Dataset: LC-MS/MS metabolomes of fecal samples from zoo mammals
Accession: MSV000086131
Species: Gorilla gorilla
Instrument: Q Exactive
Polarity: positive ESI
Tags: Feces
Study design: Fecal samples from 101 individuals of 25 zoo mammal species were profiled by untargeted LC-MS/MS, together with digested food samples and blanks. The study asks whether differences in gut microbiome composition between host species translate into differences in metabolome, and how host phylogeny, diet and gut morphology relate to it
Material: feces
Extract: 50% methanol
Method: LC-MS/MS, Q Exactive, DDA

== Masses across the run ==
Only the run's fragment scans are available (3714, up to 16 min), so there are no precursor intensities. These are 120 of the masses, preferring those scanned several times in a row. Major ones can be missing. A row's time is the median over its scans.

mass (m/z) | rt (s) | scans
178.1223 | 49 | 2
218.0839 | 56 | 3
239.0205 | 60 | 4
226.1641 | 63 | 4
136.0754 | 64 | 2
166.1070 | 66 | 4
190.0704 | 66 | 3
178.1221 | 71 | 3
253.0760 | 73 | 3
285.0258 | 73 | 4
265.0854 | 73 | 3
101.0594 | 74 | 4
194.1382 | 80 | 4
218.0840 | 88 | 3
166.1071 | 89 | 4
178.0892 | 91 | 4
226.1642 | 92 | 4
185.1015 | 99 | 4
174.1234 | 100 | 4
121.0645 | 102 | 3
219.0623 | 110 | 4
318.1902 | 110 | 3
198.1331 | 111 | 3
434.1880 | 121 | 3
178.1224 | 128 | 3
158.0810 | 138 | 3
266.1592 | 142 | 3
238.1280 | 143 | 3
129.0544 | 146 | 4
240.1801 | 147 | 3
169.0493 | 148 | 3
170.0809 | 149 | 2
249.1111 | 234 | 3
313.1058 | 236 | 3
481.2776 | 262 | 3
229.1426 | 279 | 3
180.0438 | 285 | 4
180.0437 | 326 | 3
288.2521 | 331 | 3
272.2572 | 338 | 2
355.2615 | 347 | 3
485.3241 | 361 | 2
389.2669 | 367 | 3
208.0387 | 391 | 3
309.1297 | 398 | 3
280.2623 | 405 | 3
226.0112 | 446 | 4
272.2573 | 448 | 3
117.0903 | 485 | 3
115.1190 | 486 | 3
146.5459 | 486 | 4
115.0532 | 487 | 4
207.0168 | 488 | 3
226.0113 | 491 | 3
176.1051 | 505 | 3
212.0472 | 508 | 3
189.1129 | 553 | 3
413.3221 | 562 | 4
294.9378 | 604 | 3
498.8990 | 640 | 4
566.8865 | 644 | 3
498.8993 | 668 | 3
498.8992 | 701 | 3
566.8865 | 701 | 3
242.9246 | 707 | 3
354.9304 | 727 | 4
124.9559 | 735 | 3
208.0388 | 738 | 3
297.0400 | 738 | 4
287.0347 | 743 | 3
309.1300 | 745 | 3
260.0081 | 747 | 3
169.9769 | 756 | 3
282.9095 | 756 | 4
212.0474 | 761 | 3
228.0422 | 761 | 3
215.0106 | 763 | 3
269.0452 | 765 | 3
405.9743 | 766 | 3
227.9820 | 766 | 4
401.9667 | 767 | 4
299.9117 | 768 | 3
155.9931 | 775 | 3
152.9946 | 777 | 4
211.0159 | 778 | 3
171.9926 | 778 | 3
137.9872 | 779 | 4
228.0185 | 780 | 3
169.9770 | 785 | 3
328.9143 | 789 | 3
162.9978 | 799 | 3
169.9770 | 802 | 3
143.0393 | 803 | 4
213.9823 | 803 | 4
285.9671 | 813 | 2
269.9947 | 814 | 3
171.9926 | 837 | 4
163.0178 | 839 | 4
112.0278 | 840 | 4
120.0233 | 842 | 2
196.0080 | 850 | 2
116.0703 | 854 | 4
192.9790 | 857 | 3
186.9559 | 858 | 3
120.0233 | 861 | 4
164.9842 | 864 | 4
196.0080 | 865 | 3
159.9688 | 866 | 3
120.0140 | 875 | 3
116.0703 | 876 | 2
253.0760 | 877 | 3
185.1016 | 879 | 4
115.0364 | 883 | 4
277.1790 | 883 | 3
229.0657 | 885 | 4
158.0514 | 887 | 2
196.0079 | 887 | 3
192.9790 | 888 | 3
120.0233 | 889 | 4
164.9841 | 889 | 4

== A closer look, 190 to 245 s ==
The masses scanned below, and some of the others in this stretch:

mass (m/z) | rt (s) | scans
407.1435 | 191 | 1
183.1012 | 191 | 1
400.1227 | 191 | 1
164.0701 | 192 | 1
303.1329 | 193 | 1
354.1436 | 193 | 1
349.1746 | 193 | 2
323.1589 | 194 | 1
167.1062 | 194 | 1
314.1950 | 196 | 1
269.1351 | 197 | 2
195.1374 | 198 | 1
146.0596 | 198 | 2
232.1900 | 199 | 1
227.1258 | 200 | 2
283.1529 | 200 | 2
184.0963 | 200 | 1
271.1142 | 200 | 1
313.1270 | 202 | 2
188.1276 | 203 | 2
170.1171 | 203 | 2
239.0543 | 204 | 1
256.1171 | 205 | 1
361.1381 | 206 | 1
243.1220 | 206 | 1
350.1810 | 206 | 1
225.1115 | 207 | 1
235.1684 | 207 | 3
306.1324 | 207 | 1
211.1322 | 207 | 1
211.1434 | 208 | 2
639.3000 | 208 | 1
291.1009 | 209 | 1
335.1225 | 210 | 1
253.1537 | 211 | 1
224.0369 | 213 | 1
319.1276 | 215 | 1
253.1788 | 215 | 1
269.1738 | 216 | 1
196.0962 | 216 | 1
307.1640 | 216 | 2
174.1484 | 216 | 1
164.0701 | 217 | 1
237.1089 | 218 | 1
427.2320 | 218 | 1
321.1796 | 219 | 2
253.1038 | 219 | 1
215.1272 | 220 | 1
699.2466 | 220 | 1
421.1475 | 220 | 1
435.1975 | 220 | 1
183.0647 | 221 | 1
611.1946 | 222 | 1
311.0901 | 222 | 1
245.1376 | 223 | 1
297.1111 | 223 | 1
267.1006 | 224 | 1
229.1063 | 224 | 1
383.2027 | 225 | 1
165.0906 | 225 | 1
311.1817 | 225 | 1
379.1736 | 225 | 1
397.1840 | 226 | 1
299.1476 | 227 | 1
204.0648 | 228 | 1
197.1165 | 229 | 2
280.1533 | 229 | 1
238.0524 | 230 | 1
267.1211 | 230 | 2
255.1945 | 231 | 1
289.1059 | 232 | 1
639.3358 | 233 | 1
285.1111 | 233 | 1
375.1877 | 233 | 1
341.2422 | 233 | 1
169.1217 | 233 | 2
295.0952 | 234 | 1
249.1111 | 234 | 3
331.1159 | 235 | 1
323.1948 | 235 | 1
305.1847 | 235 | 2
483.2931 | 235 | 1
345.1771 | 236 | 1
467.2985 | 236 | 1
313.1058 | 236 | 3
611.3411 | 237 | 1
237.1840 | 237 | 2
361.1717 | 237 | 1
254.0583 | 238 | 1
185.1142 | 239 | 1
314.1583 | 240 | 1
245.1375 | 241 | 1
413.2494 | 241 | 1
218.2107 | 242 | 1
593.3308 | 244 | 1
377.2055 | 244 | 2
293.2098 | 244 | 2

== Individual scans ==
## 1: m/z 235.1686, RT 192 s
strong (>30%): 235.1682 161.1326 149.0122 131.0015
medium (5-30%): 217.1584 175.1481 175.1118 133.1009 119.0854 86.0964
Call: Precursor loses H2O to 217.1584, C2H4O2 to 175.1481. By mass alone: 161.1326 C12H17+, 133.1009 C10H13+, 119.0854 C9H11+, 86.0964 C5H12N+.

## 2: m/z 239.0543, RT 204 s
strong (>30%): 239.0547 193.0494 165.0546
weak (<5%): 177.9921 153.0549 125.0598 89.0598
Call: Ion C11H11O6+, likely [M+H]+ of C11H10O6; structure open.
Peaks: 165.0546 C9H9O3+; 193.0494 C10H9O4+; 239.0547 C11H11O6+ (precursor)

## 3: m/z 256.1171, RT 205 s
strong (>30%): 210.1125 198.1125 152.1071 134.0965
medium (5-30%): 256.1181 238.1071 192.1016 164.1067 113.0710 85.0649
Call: Ion C12H18NO5+, likely [M+H]+ of C12H17NO5; structure open.
Peaks: 85.0649 C5H9O+; 134.0965 C9H12N+; 152.1071 C9H14NO+; 164.1067 C10H14NO+; 192.1016 C11H14NO2+; 198.1125 C10H16NO3+; 210.1125 C11H16NO3+; 238.1071 C12H16NO4+; 256.1181 C12H18NO5+ (precursor)

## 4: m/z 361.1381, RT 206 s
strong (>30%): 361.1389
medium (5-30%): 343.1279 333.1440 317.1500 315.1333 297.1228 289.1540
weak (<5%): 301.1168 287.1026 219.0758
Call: Ion C18H21N2O6+, likely [M+H]+ of C18H20N2O6; structure open.
Peaks: 219.0758 C11H11N2O3+; 287.1026 C15H15N2O4+; 289.1540 C16H21N2O3+; 297.1228 C17H17N2O3+; 315.1333 C17H19N2O4+; 317.1500 C17H21N2O4+; 333.1440 C17H21N2O5+; 343.1279 C18H19N2O5+; 361.1389 C18H21N2O6+ (precursor)

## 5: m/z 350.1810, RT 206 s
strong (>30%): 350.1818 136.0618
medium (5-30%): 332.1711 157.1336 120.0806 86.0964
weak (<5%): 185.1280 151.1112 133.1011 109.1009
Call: Ion C16H24N5O4+, likely [M+H]+ of C16H23N5O4; structure open.
Peaks: 86.0964 C5H12N+; 120.0806 C8H10N+; 133.1011 C10H13+; 136.0618 C5H6N5+; 157.1336 C8H17N2O+; 332.1711 C16H22N5O3+; 350.1818 C16H24N5O4+ (precursor)

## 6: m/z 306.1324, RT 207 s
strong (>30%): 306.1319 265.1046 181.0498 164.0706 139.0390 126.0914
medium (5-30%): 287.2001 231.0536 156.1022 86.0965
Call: Ion formula probably C16H20NO5+.
Peaks: 86.0965 C5H12N+; 126.0914 C7H12NO+; 139.0390 C7H7O3+; 156.1022 C8H14NO2+; 164.0706 C9H10NO2+; 181.0498 C9H9O4+; 306.1319 C16H20NO5+ (precursor)

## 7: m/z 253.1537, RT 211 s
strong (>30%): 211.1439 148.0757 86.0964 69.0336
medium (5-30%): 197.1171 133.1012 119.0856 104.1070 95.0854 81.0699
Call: Ion formula probably C13H21N2O3+. The call may need more than this one scan.
Peaks: 69.0336 C4H5O+; 81.0699 C6H9+; 86.0964 C5H12N+; 95.0854 C7H11+; 104.1070 C5H14NO+; 119.0856 C9H11+; 133.1012 C10H13+; 148.0757 C9H10NO+; 197.1171 C11H17O3+; 211.1439 C11H19N2O2+
Structure candidates for C13H20N2O3 [M+H]+, most likely first: NCCCCNC(Cc1ccc(O)cc1)C(=O)O, p=19%; N-(4-aminobutyl)-3-(3,4-dihydroxyphenyl)propanimidic acid, NCCCCNC(=O)CCc1ccc(O)c(O)c1, p=6%; NCCCCNC(=O)C(O)Cc1ccc(O)cc1 (in silico), p=3%; other, p=72%

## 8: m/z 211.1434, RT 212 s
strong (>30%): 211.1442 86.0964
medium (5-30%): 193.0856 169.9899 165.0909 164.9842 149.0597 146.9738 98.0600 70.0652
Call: Composition C11H19N2O2+; not identified further.

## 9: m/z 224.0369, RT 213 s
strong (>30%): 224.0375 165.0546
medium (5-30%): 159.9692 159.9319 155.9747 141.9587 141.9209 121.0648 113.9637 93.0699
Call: Likely iron adduct ion: FeC6H17N2OCl+.

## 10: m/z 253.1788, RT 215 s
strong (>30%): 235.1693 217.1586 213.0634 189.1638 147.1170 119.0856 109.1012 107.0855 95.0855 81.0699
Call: Composition C15H25O3+; not identified further.
Peaks: 81.0699 C6H9+; 95.0855 C7H11+; 107.0855 C8H11+; 109.1012 C8H13+; 119.0856 C9H11+; 147.1170 C11H15+; 189.1638 C14H21+; 217.1586 C15H21O+; 235.1693 C15H23O2+

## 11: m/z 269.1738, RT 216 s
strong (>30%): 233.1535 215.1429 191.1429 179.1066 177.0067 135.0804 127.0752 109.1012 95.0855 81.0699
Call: Ion C15H25O4+, likely [M+H]+ of C15H24O4; structure open.
Peaks: 81.0699 C6H9+; 95.0855 C7H11+; 109.1012 C8H13+; 127.0752 C7H11O2+; 135.0804 C9H11O+; 179.1066 C11H15O2+; 191.1429 C13H19O+; 215.1429 C15H19O+; 233.1535 C15H21O2+
Structure candidates for C15H24O4 [M+H]+, most likely first: Deoxydihydro-artemisinin, CC1CCC2C(C)C(O)OC3OC4(C)CCC1C32O4, p=10%; CC1CCC2C(C)COC3OC4(C)CCC1C32OO4, p=3%; other, p=87%

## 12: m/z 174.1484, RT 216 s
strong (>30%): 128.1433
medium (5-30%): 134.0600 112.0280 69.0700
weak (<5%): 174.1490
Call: [M+H]+ of C9H19NO2; best candidate, uncertain: 2-Aminononanoic acid, CCCCCCCC(N)C(=O)O. Likely class: Carboxylic acids and derivatives.
Peaks: 69.0700 C5H9+; 128.1433 C8H18N+; 174.1490 C9H20NO2+ (precursor)
Structure candidates for C9H19NO2 [M+H]+, most likely first: 2-Aminononanoic acid, CCCCCCCC(N)C(=O)O, p=68%; 2-Amino-7-methyloctanoic acid, CC(C)CCCCC(N)C(=O)O, p=4%; other, p=28%

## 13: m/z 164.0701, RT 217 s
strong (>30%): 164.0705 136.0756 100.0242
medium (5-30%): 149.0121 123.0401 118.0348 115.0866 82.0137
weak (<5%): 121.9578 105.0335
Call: Composition C9H10NO2+; not identified further. This ion alone may not settle the call.
Peaks: 105.0335 C7H5O+; 136.0756 C8H10NO+; 164.0705 C9H10NO2+ (precursor)

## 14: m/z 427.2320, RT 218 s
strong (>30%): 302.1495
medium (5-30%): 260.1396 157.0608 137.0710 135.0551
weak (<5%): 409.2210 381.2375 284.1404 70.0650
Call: Formula candidates: C23H31N4O4+, score 0.82. If right, neutral C23H30N4O4, [M+H]+. Assuming C23H31N4O4+: fragment formulas: 302.1495 C16H20N3O3+, 260.1396 C14H18N3O2+, 157.0608 C6H9N2O3+, 137.0710 C7H9N2O+, 135.0551 C7H7N2O+.

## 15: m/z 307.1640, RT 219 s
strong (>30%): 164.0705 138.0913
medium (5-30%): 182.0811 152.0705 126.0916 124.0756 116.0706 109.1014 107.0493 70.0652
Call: Ion formula probably C16H23N2O4+.
Peaks: 70.0652 C4H8N+; 107.0493 C7H7O+; 109.1014 C8H13+; 116.0706 C5H10NO2+; 124.0756 C7H10NO+; 126.0916 C7H12NO+; 138.0913 C8H12NO+; 152.0705 C8H10NO2+; 164.0705 C9H10NO2+; 182.0811 C9H12NO3+

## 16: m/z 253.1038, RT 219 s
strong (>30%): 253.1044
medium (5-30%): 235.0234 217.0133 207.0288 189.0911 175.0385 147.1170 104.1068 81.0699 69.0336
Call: Ion formula probably C11H18NaO5+. The call may need more than this one scan.

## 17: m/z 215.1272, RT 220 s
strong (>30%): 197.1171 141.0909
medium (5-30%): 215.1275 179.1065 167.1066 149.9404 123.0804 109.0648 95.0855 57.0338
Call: Ion C11H19O4+, likely [M+H]+ of C11H18O4; structure open.
Peaks: 57.0338 C3H5O+; 95.0855 C7H11+; 109.0648 C7H9O+; 123.0804 C8H11O+; 141.0909 C8H13O2+; 167.1066 C10H15O2+; 179.1065 C11H15O2+; 197.1171 C11H17O3+; 215.1275 C11H19O4+ (precursor)

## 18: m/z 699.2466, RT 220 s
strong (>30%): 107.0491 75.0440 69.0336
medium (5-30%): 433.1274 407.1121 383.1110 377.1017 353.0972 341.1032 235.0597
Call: Ion formula probably C32H43O17+.
Peaks: 69.0336 C4H5O+; 75.0440 C3H7O2+; 107.0491 C7H7O+; 235.0597 C12H11O5+; 341.1032 C19H17O6+; 377.1017 C22H17O6+; 383.1110 C21H19O7+

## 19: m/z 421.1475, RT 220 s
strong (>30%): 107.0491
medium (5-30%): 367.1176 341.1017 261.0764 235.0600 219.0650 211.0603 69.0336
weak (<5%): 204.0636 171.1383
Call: Ion C21H25O9+, likely [M+H]+ of C21H24O9; structure open. Likely class: Linear 1,3-diarylpropanoids.
Peaks: 69.0336 C4H5O+; 107.0491 C7H7O+; 171.1383 C10H19O2+; 211.0603 C10H11O5+; 219.0650 C12H11O4+; 235.0600 C12H11O5+; 261.0764 C14H13O5+; 341.1017 C19H17O6+; 367.1176 C21H19O6+
Structure candidates for C21H24O9 [M+H]+, most likely first: CC1OC(c2c(O)cc(O)c(C(=O)CCc3ccc(O)cc3)c2O)C(O)C(O)C1O (in silico), p=22%; other, p=78%

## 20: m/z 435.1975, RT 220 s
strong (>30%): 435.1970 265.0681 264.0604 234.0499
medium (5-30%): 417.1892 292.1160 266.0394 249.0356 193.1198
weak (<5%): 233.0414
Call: Ion formula probably C21H32NaO8+.
Peaks: 193.1198 C10H18NaO2+; 234.0499 C10H11NaO5+•; 264.0604 C11H13NaO6+•; 265.0681 C11H14NaO6+; 266.0394 C10H11NaO7+•; 417.1892 C21H30NaO7+; 435.1970 C21H32NaO8+ (precursor)

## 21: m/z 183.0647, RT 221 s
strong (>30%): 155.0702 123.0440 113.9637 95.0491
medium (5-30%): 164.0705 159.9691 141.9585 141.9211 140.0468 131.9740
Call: Ion C9H11O4+, likely [M+H]+ of C9H10O4; structure open. Much of the strong signal is not assigned to this ion.

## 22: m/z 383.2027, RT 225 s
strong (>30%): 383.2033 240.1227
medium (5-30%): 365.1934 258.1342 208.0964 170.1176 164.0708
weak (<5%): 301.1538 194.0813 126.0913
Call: By mass alone: 170.1176 C9H16NO2+, 126.0913 C7H12NO+.

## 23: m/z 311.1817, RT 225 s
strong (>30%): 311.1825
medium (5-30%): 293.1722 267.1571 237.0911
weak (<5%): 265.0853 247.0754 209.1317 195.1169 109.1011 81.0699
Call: Precursor loses H2O to 293.1722. By mass alone: 109.1011 C8H13+, 81.0699 C6H9+.

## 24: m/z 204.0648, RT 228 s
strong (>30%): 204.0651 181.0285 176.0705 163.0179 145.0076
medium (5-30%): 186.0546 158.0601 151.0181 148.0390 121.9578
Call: Likely calcium adduct ion: CaC6H13N4Na+.

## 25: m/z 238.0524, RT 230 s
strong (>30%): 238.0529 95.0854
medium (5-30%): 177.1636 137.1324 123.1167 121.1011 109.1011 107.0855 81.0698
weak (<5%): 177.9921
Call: By mass alone: 107.0855 C8H11+, 95.0854 C7H11+, 81.0698 C6H9+.

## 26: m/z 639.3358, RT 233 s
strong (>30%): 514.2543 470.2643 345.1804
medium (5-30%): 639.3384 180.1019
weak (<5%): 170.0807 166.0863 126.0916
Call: Ion C34H47N4O8+, likely [M+H]+ of C34H46N4O8; structure open. A better scan would help confirm this.
Peaks: 180.1019 C10H14NO2+; 345.1804 C19H25N2O4+; 470.2643 C26H36N3O5+; 514.2543 C27H36N3O7+; 639.3384 C34H47N4O8+ (precursor)

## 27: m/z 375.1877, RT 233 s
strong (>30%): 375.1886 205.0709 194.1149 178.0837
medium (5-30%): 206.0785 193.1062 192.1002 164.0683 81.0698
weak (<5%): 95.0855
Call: Ion formula probably C18H28N2NaO5+.
Peaks: 81.0698 C6H9+; 95.0855 C7H11+; 164.0683 C7H11NNaO2+; 178.0837 C8H13NNaO2+; 192.1002 C9H15NNaO2+; 193.1062 C8H17O5+; 194.1149 C9H17NNaO2+; 205.0709 C9H12NNaO3+•; 206.0785 C9H13NNaO3+; 375.1886 C18H28N2NaO5+ (precursor)

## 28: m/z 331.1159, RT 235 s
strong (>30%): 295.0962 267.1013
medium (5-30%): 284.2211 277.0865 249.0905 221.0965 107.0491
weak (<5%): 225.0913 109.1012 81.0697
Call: Ion C18H19O6+, likely [M+H]+ of C18H18O6; structure open.
Peaks: 107.0491 C7H7O+; 221.0965 C16H13O+; 249.0905 C17H13O2+; 267.1013 C17H15O3+; 277.0865 C18H13O3+; 295.0962 C18H15O4+
Structure candidates for C18H18O6 [M+H]+, most likely first: O=C(O)CCc1ccc(O)c(-c2cc(CCC(=O)O)ccc2O)c1, p=26%; O=C(O)CCc1ccc(Oc2cc(CCC(=O)O)ccc2O)cc1, p=8%; other, p=66%

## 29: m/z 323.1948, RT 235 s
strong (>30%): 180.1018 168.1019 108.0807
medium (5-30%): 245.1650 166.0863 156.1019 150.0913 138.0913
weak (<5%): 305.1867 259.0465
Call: Ion formula probably C17H27N2O4+.
Peaks: 108.0807 C7H10N+; 138.0913 C8H12NO+; 150.0913 C9H12NO+; 156.1019 C8H14NO2+; 166.0863 C9H12NO2+; 168.1019 C9H14NO2+; 180.1018 C10H14NO2+; 245.1650 C15H21N2O+; 305.1867 C17H25N2O3+

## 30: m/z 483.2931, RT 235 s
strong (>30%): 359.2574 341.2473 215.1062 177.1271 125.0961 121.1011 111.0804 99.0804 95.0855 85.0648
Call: Ion formula probably C26H43O8+.
Peaks: 85.0648 C5H9O+; 95.0855 C7H11+; 99.0804 C6H11O+; 111.0804 C7H11O+; 121.1011 C9H13+; 125.0961 C8H13O+; 177.1271 C12H17O+; 215.1062 C14H15O2+; 341.2473 C23H33O2+; 359.2574 C23H35O3+

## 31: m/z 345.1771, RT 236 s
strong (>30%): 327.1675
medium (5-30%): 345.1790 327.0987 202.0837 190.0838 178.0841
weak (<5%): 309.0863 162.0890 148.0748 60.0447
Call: Composition C14H25N4O6+; not identified further. May be an in-source fragment.
Peaks: 60.0447 C2H6NO+; 327.1675 C14H23N4O5+; 345.1790 C14H25N4O6+ (precursor)

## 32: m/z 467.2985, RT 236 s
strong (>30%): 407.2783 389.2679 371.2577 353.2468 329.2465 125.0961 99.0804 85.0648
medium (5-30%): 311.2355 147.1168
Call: Composition C26H43O7+; not identified further.
Peaks: 85.0648 C5H9O+; 99.0804 C6H11O+; 125.0961 C8H13O+; 147.1168 C11H15+; 329.2465 C22H33O2+; 353.2468 C24H33O2+; 371.2577 C24H35O3+; 389.2679 C24H37O4+; 407.2783 C24H39O5+

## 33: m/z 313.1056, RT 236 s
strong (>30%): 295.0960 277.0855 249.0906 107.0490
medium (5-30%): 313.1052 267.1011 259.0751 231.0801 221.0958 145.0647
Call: Ion C18H17O5+, likely [M+H]+ of C18H16O5; structure open.
Peaks: 107.0490 C7H7O+; 145.0647 C10H9O+; 221.0958 C16H13O+; 231.0801 C17H11O+; 249.0906 C17H13O2+; 259.0751 C18H11O2+; 267.1011 C17H15O3+; 277.0855 C18H13O3+; 295.0960 C18H15O4+; 313.1052 C18H17O5+ (precursor)

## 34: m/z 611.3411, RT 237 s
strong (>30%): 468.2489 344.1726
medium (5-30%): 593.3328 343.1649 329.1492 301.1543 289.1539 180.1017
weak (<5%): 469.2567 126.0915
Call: Ion C33H47N4O7+, likely [M+H]+ of C33H46N4O7; structure open.
Peaks: 180.1017 C10H14NO2+; 289.1539 C16H21N2O3+; 301.1543 C17H21N2O3+; 329.1492 C18H21N2O4+; 343.1649 C19H23N2O4+; 344.1726 C19H24N2O4+•; 468.2489 C26H34N3O5+; 593.3328 C33H45N4O6+

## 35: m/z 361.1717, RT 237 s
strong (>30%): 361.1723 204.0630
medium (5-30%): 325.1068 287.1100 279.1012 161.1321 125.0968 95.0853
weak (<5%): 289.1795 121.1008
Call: Ion formula probably C17H26N2NaO5+. This ion alone may not settle the call.
Peaks: 95.0853 C7H11+; 121.1008 C9H13+; 125.0968 C8H13O+; 161.1321 C12H17+; 204.0630 C9H11NNaO3+; 361.1723 C17H26N2NaO5+ (precursor)

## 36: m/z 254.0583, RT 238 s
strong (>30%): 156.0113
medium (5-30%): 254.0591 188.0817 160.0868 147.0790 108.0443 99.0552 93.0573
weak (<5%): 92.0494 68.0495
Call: Ion C10H12N3O3S+, likely [M+H]+ of C10H11N3O3S; structure open. Likely class: Benzene and substituted derivatives.
Peaks: 68.0495 C4H6N+; 92.0494 C6H6N+; 93.0573 C6H7N+•; 99.0552 C4H7N2O+; 108.0443 C6H6NO+; 147.0790 C8H9N3+•; 156.0113 C6H6NO2S+; 160.0868 C9H10N3+; 188.0817 C10H10N3O+; 254.0591 C10H12N3O3S+ (precursor)

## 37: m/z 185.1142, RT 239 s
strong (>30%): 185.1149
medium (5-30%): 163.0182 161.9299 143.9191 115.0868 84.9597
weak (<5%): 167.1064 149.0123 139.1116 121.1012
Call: By mass alone: 115.0868 C5H11N2O+.

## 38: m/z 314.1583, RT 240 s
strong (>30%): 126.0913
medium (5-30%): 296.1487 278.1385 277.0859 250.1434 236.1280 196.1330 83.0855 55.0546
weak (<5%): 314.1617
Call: Composition C15H24NO6+; not identified further.
Peaks: 55.0546 C4H7+; 83.0855 C6H11+; 126.0913 C7H12NO+; 196.1330 C11H18NO2+; 236.1280 C13H18NO3+; 250.1434 C14H20NO3+; 278.1385 C15H20NO4+; 296.1487 C15H22NO5+; 314.1617 C15H24NO6+ (precursor)

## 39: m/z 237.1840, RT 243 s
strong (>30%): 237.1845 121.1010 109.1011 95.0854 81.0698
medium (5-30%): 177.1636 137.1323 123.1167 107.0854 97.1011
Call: Composition C15H25O2+; not identified further.
Peaks: 81.0698 C6H9+; 95.0854 C7H11+; 97.1011 C7H13+; 107.0854 C8H11+; 109.1011 C8H13+; 121.1010 C9H13+; 123.1167 C9H15+; 137.1323 C10H17+; 177.1636 C13H21+; 237.1845 C15H25O2+ (precursor)

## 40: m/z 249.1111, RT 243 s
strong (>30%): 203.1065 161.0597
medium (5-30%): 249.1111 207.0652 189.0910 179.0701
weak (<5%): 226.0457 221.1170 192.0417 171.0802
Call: Ion C14H17O4+, likely [M+H]+ of C14H16O4; structure open.
Peaks: 161.0597 C10H9O2+; 179.0701 C10H11O3+; 189.0910 C12H13O2+; 203.1065 C13H15O2+; 207.0652 C11H11O4+; 249.1111 C14H17O4+ (precursor)

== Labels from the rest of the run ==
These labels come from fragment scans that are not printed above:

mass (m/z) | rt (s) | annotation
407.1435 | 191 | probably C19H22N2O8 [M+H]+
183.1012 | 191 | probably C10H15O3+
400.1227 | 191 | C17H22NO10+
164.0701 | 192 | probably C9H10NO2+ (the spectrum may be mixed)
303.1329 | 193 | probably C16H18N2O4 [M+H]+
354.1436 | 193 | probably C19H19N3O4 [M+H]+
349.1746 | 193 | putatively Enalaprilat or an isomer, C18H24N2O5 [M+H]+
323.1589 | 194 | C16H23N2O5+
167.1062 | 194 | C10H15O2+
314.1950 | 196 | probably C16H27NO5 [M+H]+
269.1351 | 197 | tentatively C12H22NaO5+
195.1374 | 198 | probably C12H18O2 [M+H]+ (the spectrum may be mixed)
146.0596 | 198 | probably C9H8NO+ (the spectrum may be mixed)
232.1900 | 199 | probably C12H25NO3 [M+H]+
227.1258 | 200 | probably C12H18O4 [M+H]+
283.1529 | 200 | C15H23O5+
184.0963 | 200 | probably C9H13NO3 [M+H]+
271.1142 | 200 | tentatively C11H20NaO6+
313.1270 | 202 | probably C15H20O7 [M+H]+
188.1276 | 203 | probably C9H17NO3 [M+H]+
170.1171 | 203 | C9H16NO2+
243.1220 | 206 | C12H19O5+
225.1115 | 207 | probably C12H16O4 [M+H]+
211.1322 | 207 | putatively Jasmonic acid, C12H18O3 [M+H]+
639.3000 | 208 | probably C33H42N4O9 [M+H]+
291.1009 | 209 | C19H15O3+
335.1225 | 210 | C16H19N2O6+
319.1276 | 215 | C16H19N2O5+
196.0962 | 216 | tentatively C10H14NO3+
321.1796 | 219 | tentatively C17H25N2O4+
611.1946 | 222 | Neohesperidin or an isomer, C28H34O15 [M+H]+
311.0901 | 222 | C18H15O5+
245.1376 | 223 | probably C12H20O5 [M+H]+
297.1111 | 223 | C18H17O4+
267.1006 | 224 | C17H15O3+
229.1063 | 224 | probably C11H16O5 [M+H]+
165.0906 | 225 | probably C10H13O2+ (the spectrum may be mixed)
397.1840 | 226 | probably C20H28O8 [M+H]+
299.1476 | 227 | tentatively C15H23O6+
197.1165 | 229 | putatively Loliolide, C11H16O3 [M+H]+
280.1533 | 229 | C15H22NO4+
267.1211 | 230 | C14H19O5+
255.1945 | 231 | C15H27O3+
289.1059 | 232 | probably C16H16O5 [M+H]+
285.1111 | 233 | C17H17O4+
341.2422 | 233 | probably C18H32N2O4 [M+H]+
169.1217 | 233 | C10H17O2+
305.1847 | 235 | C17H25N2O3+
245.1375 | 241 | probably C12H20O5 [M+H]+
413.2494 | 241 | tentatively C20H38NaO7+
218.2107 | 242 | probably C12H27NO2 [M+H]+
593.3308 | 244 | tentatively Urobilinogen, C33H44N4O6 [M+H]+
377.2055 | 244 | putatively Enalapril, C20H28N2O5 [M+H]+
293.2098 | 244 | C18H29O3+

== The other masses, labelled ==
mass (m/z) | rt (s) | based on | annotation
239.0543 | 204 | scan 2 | probably C11H10O6 [M+H]+
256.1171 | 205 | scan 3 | probably C12H17NO5 [M+H]+
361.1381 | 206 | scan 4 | probably C18H20N2O6 [M+H]+
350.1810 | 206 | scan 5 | probably C16H23N5O4 [M+H]+
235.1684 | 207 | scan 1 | not assigned
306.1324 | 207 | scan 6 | tentatively C16H20NO5+
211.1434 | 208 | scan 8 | probably C11H19N2O2+
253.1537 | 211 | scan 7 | tentatively C13H21N2O3+
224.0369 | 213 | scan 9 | probably an iron adduct ion
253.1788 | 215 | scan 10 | C15H25O3+
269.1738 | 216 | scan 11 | probably C15H24O4 [M+H]+
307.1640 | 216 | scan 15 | tentatively C16H23N2O4+
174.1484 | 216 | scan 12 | tentatively 2-Aminononanoic acid, C9H19NO2 [M+H]+
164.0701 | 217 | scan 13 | probably C9H10NO2+
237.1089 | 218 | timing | probably [M+Na]+ of the molecule that gives 215.1272 (C11H18O4)
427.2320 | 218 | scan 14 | not assigned
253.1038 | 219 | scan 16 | tentatively C11H18NaO5+
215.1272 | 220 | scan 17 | probably C11H18O4 [M+H]+
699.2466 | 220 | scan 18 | tentatively C32H43O17+
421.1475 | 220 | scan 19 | probably C21H24O9 [M+H]+
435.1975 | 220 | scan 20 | tentatively C21H32NaO8+
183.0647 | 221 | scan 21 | probably C9H10O4 [M+H]+ (the spectrum may be mixed)
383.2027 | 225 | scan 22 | not assigned
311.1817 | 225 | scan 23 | not assigned
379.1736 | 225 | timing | probably [M+H-H2O]+ of the molecule that gives 397.1840 (C20H28O8)
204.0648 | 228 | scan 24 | probably a calcium adduct ion
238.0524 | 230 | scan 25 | not assigned
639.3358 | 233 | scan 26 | probably C34H46N4O8 [M+H]+
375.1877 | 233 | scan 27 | tentatively C18H28N2NaO5+
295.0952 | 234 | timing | probably [M+H-2H2O]+ of the molecule that gives 331.1159 (C18H18O6)
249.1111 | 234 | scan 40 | probably C14H16O4 [M+H]+
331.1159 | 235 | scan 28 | probably C18H18O6 [M+H]+
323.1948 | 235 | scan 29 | tentatively C17H27N2O4+
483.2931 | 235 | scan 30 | tentatively C26H43O8+
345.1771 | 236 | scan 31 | probably C14H25N4O6+
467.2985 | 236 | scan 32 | C26H43O7+
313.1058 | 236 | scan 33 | probably C18H16O5 [M+H]+
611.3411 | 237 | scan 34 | probably C33H46N4O7 [M+H]+
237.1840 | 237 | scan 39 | C15H25O2+
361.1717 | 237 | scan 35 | tentatively C17H26N2NaO5+
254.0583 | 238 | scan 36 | probably C10H11N3O3S [M+H]+
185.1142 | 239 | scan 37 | not assigned
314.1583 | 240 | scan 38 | C15H24NO6+

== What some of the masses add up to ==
- At 220 s, 2 masses probably come from one molecule, C11H18O4: 215.1272 [M+H]+ and 237.1089 [M+Na]+.
- At 226 s, 2 masses probably come from one molecule, C20H28O8: 397.1840 [M+H]+ and 379.1736 [M+H-H2O]+.
- At 235 s, 2 masses probably come from one molecule, C18H18O6: 331.1159 [M+H]+ and 295.0952 [M+H-2H2O]+.